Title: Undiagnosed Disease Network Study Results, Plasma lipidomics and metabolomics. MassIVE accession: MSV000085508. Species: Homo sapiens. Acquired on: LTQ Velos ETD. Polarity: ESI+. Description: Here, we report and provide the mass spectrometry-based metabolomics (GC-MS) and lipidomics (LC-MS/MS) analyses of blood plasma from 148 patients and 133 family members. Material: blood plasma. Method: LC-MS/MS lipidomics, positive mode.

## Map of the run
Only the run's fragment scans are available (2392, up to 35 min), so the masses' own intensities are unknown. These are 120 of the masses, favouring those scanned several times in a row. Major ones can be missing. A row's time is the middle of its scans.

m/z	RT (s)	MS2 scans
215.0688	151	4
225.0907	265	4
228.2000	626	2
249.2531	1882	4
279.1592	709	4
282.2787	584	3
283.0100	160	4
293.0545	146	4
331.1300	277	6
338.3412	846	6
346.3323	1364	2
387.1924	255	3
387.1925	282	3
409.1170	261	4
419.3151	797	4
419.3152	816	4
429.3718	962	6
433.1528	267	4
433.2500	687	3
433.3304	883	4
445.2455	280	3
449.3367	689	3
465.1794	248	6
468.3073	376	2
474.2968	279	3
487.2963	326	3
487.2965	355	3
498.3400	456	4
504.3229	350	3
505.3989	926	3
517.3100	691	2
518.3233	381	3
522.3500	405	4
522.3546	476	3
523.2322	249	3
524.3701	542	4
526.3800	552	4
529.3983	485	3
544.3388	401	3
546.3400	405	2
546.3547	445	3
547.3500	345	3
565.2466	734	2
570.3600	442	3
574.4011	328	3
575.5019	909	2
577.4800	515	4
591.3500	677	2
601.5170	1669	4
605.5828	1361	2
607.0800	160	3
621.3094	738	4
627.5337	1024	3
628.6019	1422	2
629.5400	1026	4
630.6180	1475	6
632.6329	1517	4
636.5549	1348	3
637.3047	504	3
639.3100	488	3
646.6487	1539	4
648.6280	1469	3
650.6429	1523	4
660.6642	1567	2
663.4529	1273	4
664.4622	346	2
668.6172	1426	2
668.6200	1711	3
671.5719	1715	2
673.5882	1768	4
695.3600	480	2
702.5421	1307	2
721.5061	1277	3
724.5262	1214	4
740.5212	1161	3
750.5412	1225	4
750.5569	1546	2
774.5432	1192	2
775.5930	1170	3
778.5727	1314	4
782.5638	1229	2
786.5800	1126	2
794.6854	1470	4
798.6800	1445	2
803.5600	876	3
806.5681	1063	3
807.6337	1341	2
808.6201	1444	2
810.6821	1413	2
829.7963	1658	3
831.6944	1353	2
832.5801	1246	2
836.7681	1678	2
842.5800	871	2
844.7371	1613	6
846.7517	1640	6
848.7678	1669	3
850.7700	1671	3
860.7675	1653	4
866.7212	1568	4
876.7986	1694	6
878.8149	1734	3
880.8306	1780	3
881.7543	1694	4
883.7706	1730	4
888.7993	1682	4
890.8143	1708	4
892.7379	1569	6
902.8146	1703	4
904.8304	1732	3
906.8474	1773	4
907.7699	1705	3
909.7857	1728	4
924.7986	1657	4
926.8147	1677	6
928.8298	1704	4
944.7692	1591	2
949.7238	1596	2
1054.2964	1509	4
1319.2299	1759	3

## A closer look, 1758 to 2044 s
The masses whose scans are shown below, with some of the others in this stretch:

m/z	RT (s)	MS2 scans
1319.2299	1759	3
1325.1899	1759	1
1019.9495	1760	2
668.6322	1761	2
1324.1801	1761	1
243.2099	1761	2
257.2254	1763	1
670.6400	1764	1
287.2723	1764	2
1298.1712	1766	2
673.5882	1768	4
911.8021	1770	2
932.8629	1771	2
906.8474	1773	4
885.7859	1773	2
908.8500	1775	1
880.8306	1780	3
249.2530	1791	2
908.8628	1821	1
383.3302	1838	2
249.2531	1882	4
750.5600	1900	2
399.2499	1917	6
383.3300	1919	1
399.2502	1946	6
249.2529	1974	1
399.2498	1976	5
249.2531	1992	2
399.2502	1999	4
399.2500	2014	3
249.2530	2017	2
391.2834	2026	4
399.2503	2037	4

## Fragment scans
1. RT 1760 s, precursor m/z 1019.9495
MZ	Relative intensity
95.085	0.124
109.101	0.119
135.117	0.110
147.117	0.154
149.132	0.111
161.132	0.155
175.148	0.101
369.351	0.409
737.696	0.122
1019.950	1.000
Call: Likely formula C72H122O2 ([M+H]+, ion C72H123O2+). This scan alone may not settle the call.
Chance of each structure for C72H122O2 [M+H]+: CC(C)CCCC(C)C1CCC2C3CC=C4CC(CCCCCCCCC=CCCCCCCCC(=O)OC5CCC6(C)C(=CCC7C6CCC6(C)C(C(C)CCCC(C)C)CCC76)C5)CCC4(C)C3CCC12C (25%); none of these (75%)

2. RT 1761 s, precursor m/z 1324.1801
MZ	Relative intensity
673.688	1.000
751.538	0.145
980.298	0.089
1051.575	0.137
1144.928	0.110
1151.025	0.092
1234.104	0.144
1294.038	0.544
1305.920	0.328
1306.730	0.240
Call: Ion formula probably C90H156NaO4+. This ion alone may not settle the call.

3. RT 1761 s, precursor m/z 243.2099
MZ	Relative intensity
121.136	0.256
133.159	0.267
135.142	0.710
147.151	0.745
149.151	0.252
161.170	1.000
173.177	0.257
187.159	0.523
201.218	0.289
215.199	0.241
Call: Ion formula C18H27+; adduct and structure open. This scan alone may not settle the call. Much of the strong signal is not assigned to this ion.

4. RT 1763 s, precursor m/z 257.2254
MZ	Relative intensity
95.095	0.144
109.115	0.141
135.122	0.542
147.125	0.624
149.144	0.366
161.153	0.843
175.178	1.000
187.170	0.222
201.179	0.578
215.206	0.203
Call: Ion formula C19H29+; adduct and structure open. This scan alone may not settle the call. Much of the strong signal is not assigned to this ion.

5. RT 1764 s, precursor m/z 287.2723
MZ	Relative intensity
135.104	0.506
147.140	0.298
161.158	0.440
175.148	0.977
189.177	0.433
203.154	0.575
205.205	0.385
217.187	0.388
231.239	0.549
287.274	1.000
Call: Ion formula C21H35+; adduct and structure open. This scan alone may not settle the call. Much of the strong signal is not assigned to this ion.

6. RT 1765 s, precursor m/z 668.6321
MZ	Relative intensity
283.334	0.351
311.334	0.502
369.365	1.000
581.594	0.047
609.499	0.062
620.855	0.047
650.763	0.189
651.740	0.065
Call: Ion formula probably C45H82NO2+. This scan alone may not settle the call.

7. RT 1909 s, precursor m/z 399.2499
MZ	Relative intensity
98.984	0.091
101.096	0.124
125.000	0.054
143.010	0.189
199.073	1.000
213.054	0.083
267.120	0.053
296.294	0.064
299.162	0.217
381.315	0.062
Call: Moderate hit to Tri(butoxyethyl)phosphate, CCCCOCCOP(=O)(OCCOCCCC)OCCOCCCC; C18H39O7P as [M+H]+. The formula is firmer than the structure. (Organic acids and derivatives / Organic phosphoric acids and derivatives)

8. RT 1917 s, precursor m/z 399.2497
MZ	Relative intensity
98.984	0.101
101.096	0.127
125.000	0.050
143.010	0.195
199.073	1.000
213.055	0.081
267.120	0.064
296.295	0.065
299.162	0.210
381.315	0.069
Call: Peaks explained: 299.162 C12H28O6P+, 199.073 C6H16O5P+, 143.010 C2H8O5P+. Formula C18H39O7P, ion [M+H]+. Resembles Tri(butoxyethyl)phosphate (CCCCOCCOP(=O)(OCCOCCCC)OCCOCCCC) but not peak for peak; possibly an isomer.

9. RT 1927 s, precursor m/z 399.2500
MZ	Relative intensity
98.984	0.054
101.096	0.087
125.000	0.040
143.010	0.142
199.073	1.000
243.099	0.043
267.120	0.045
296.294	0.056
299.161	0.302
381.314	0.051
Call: C18H39O7P, [M+H]+: Tri(butoxyethyl)phosphate or an isomer (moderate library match). CCCCOCCOP(=O)(OCCOCCCC)OCCOCCCC. (Organic acids and derivatives > Organic phosphoric acids and derivatives)

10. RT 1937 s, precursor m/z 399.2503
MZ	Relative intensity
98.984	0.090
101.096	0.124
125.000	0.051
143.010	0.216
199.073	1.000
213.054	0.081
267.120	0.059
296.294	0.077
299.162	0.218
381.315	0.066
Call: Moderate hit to Tri(butoxyethyl)phosphate, C(C)CCOCCOP(=O)(OCCOCCCC)OCCOCCCC; C18H39O7P as [M+H]+. The formula is firmer than the structure.

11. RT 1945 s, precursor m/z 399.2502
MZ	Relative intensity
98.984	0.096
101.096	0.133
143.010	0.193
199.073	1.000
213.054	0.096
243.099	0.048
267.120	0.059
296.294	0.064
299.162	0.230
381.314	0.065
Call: Fragments: 299.162 C12H28O6P+, 199.073 C6H16O5P+. Tentative: Tri(butoxyethyl)phosphate (C18H39O7P, [M+H]+), CCCCOCCOP(=O)(OCCOCCCC)OCCOCCCC, or a close isomer. Class: Organic acids and derivatives / Organic phosphoric acids and derivatives.

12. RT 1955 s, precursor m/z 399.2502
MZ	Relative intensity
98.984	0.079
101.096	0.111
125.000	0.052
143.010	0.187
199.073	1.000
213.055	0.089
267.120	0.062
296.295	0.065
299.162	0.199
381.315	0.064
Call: Assigned product ions: 299.162 C12H28O6P+, 199.073 C6H16O5P+, 143.010 C2H8O5P+, 101.096 C6H13O+. Formula C18H39O7P, ion [M+H]+. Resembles Tri(butoxyethyl)phosphate (CCCCOCCOP(=O)(OCCOCCCC)OCCOCCCC) but not peak for peak; possibly an isomer.

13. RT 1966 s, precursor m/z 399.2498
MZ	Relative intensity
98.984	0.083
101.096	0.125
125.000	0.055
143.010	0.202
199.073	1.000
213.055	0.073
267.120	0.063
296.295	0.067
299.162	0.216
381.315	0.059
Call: Assigned ions: 299.162 C12H28O6P+, 199.073 C6H16O5P+. Level 3: C18H39O7P | [M+H]+ | Tri(butoxyethyl)phosphate or isomer | CCCCOCCOP(=O)(OCCOCCCC)OCCOCCCC

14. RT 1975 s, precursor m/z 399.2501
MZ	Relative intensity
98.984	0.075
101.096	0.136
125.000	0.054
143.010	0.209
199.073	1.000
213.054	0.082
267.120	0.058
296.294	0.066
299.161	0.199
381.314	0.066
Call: Tentative: Tri(butoxyethyl)phosphate (C18H39O7P, [M+H]+), CCCCOCCOP(=O)(OCCOCCCC)OCCOCCCC, or a close isomer.

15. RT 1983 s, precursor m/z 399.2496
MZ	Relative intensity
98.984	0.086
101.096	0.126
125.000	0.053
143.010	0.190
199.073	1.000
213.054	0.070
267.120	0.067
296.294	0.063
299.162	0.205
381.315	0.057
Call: Fragment formulas: 299.162 C12H28O6P+, 199.073 C6H16O5P+, 143.010 C2H8O5P+, 101.096 C6H13O+. Formula C18H39O7P, ion [M+H]+. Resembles Tri(butoxyethyl)phosphate (O=P(OCCOCCCC)(OCCOCCCC)OCCOCCCC) but not peak for peak; possibly an isomer. (Organic acids and derivatives > Organic phosphoric acids and derivatives)

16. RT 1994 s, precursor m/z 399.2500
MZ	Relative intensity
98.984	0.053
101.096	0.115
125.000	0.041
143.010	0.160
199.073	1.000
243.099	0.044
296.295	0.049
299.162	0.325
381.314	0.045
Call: Tentative: Tri(butoxyethyl)phosphate (C18H39O7P, [M+H]+), CCCCOCCOP(=O)(OCCOCCCC)OCCOCCCC, or a close isomer. (Organic acids and derivatives / Organic phosphoric acids and derivatives)

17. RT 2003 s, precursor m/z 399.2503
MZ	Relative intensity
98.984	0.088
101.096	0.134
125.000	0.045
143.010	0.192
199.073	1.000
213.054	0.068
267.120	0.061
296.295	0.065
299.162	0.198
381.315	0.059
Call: Assigned product ions: 299.162 C12H28O6P+, 199.073 C6H16O5P+, 143.010 C2H8O5P+. [M+H]+ of C18H39O7P. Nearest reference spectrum Tri(butoxyethyl)phosphate, CCCCOCCOP(=O)(OCCOCCCC)OCCOCCCC; the fit is partial, so an isomer is as likely. Compound class: Organic phosphoric acids and derivatives.

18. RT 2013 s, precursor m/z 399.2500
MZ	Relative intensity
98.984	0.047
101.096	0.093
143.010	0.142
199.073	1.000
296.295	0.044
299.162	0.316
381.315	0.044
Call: Assigned product ions: 299.162 C12H28O6P+, 199.073 C6H16O5P+, 143.010 C2H8O5P+, 101.096 C6H13O+, 98.984 H4O4P+. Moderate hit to Tri(butoxyethyl)phosphate, CCCCOCCOP(=O)(OCCOCCCC)OCCOCCCC; C18H39O7P as [M+H]+. The formula is firmer than the structure. Compound class: Organic acids and derivatives / Organic phosphoric acids and derivatives.

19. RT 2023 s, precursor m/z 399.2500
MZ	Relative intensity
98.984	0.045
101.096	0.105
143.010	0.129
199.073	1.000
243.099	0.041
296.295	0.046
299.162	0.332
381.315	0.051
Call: Peaks explained: 299.162 C12H28O6P+, 199.073 C6H16O5P+, 143.010 C2H8O5P+, 101.096 C6H13O+. Tentative: Tri(butoxyethyl)phosphate (C18H39O7P, [M+H]+), CCCCOCCOP(=O)(OCCOCCCC)OCCOCCCC, or a close isomer.

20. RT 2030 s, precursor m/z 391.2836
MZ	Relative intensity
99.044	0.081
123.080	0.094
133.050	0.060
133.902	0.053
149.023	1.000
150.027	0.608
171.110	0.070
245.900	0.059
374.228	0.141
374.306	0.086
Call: Ion formula C24H39O4+; adduct and structure open. Class: Benzene and substituted derivatives.
Chance of each structure for C24H38O4 [M+H]+: Dioctyl Phthalate, CCCCCCCCOC(=O)c1ccccc1C(=O)OCCCCCCCC (7%); Diisooctyl phthalate, CC(C)CCCCCOC(=O)c1ccccc1C(=O)OCCCCCC(C)C (6%); Di-n-2-propylpentylphthalate, CCCC(CCC)COC(=O)c1ccccc1C(=O)OCC(CCC)CCC (5%); none of these (82%)

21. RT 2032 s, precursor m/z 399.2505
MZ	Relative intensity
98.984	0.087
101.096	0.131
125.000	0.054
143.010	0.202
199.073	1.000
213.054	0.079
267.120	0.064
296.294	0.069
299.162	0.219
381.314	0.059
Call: Assigned ions: 299.162 C12H28O6P+, 199.073 C6H16O5P+, 143.010 C2H8O5P+. Level 3: C18H39O7P | [M+H]+ | Tri(butoxyethyl)phosphate or isomer | CCCCOCCOP(=O)(OCCOCCCC)OCCOCCCC. Belongs to Organic phosphoric acids and derivatives.

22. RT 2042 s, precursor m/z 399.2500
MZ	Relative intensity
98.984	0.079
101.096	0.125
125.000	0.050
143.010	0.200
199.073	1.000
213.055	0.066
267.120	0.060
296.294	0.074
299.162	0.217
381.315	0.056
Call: Fragment formulas: 299.162 C12H28O6P+, 199.073 C6H16O5P+, 143.010 C2H8O5P+, 101.096 C6H13O+. Formula C18H39O7P, ion [M+H]+. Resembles Tri(butoxyethyl)phosphate (CCCCOCCOP(=O)(OCCOCCCC)OCCOCCCC) but not peak for peak; possibly an isomer.

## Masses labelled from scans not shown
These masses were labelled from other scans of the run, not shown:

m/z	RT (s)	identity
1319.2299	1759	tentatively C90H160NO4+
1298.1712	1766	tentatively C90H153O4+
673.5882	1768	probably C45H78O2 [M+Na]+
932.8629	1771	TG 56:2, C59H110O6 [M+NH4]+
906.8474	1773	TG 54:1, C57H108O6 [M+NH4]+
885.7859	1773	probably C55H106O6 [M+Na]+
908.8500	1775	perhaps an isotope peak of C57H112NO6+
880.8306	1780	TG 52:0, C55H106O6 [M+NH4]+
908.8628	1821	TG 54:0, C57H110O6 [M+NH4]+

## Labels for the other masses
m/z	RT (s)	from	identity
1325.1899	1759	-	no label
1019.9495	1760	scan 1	probably C72H122O2 [M+H]+
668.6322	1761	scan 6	tentatively C45H82NO2+
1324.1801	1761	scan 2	tentatively C90H156NaO4+
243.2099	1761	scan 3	probably C18H27+ (the spectrum may be mixed)
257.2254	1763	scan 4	probably C19H29+ (the spectrum may be mixed)
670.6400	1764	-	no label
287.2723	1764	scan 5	probably C21H35+ (the spectrum may be mixed)
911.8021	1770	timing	probably [M+Na]+ of the molecule that gives 906.8474 (TG 54:1)
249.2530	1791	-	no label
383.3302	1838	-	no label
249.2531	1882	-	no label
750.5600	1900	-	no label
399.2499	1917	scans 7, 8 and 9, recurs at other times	tentatively Tri(butoxyethyl)phosphate or an isomer, C18H39O7P [M+H]+, usually a lab contaminant (perhaps background, or a peak's tail)
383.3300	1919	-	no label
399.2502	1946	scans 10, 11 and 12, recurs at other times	tentatively Tri(butoxyethyl)phosphate or an isomer, C18H39O7P [M+H]+, usually a lab contaminant (perhaps background, or a peak's tail)
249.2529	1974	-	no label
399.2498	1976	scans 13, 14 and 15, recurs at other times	tentatively Tri(butoxyethyl)phosphate or an isomer, C18H39O7P [M+H]+, usually a lab contaminant (perhaps background, or a peak's tail)
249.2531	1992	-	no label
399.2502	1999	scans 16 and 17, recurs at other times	tentatively Tri(butoxyethyl)phosphate or an isomer, C18H39O7P [M+H]+, usually a lab contaminant (perhaps background, or a peak's tail)
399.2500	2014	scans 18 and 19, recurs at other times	tentatively Tri(butoxyethyl)phosphate or an isomer, C18H39O7P [M+H]+, usually a lab contaminant (perhaps background, or a peak's tail)
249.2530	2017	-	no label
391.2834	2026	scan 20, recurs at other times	C24H39O4+ (perhaps background, or a peak's tail)
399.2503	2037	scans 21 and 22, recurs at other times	tentatively Tri(butoxyethyl)phosphate or an isomer, C18H39O7P [M+H]+, usually a lab contaminant (perhaps background, or a peak's tail)

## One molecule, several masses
- At 1773 s, 2 masses probably come from one molecule, TG 54:1 (C57H108O6): 906.8474 [M+NH4]+ and 911.8021 [M+Na]+.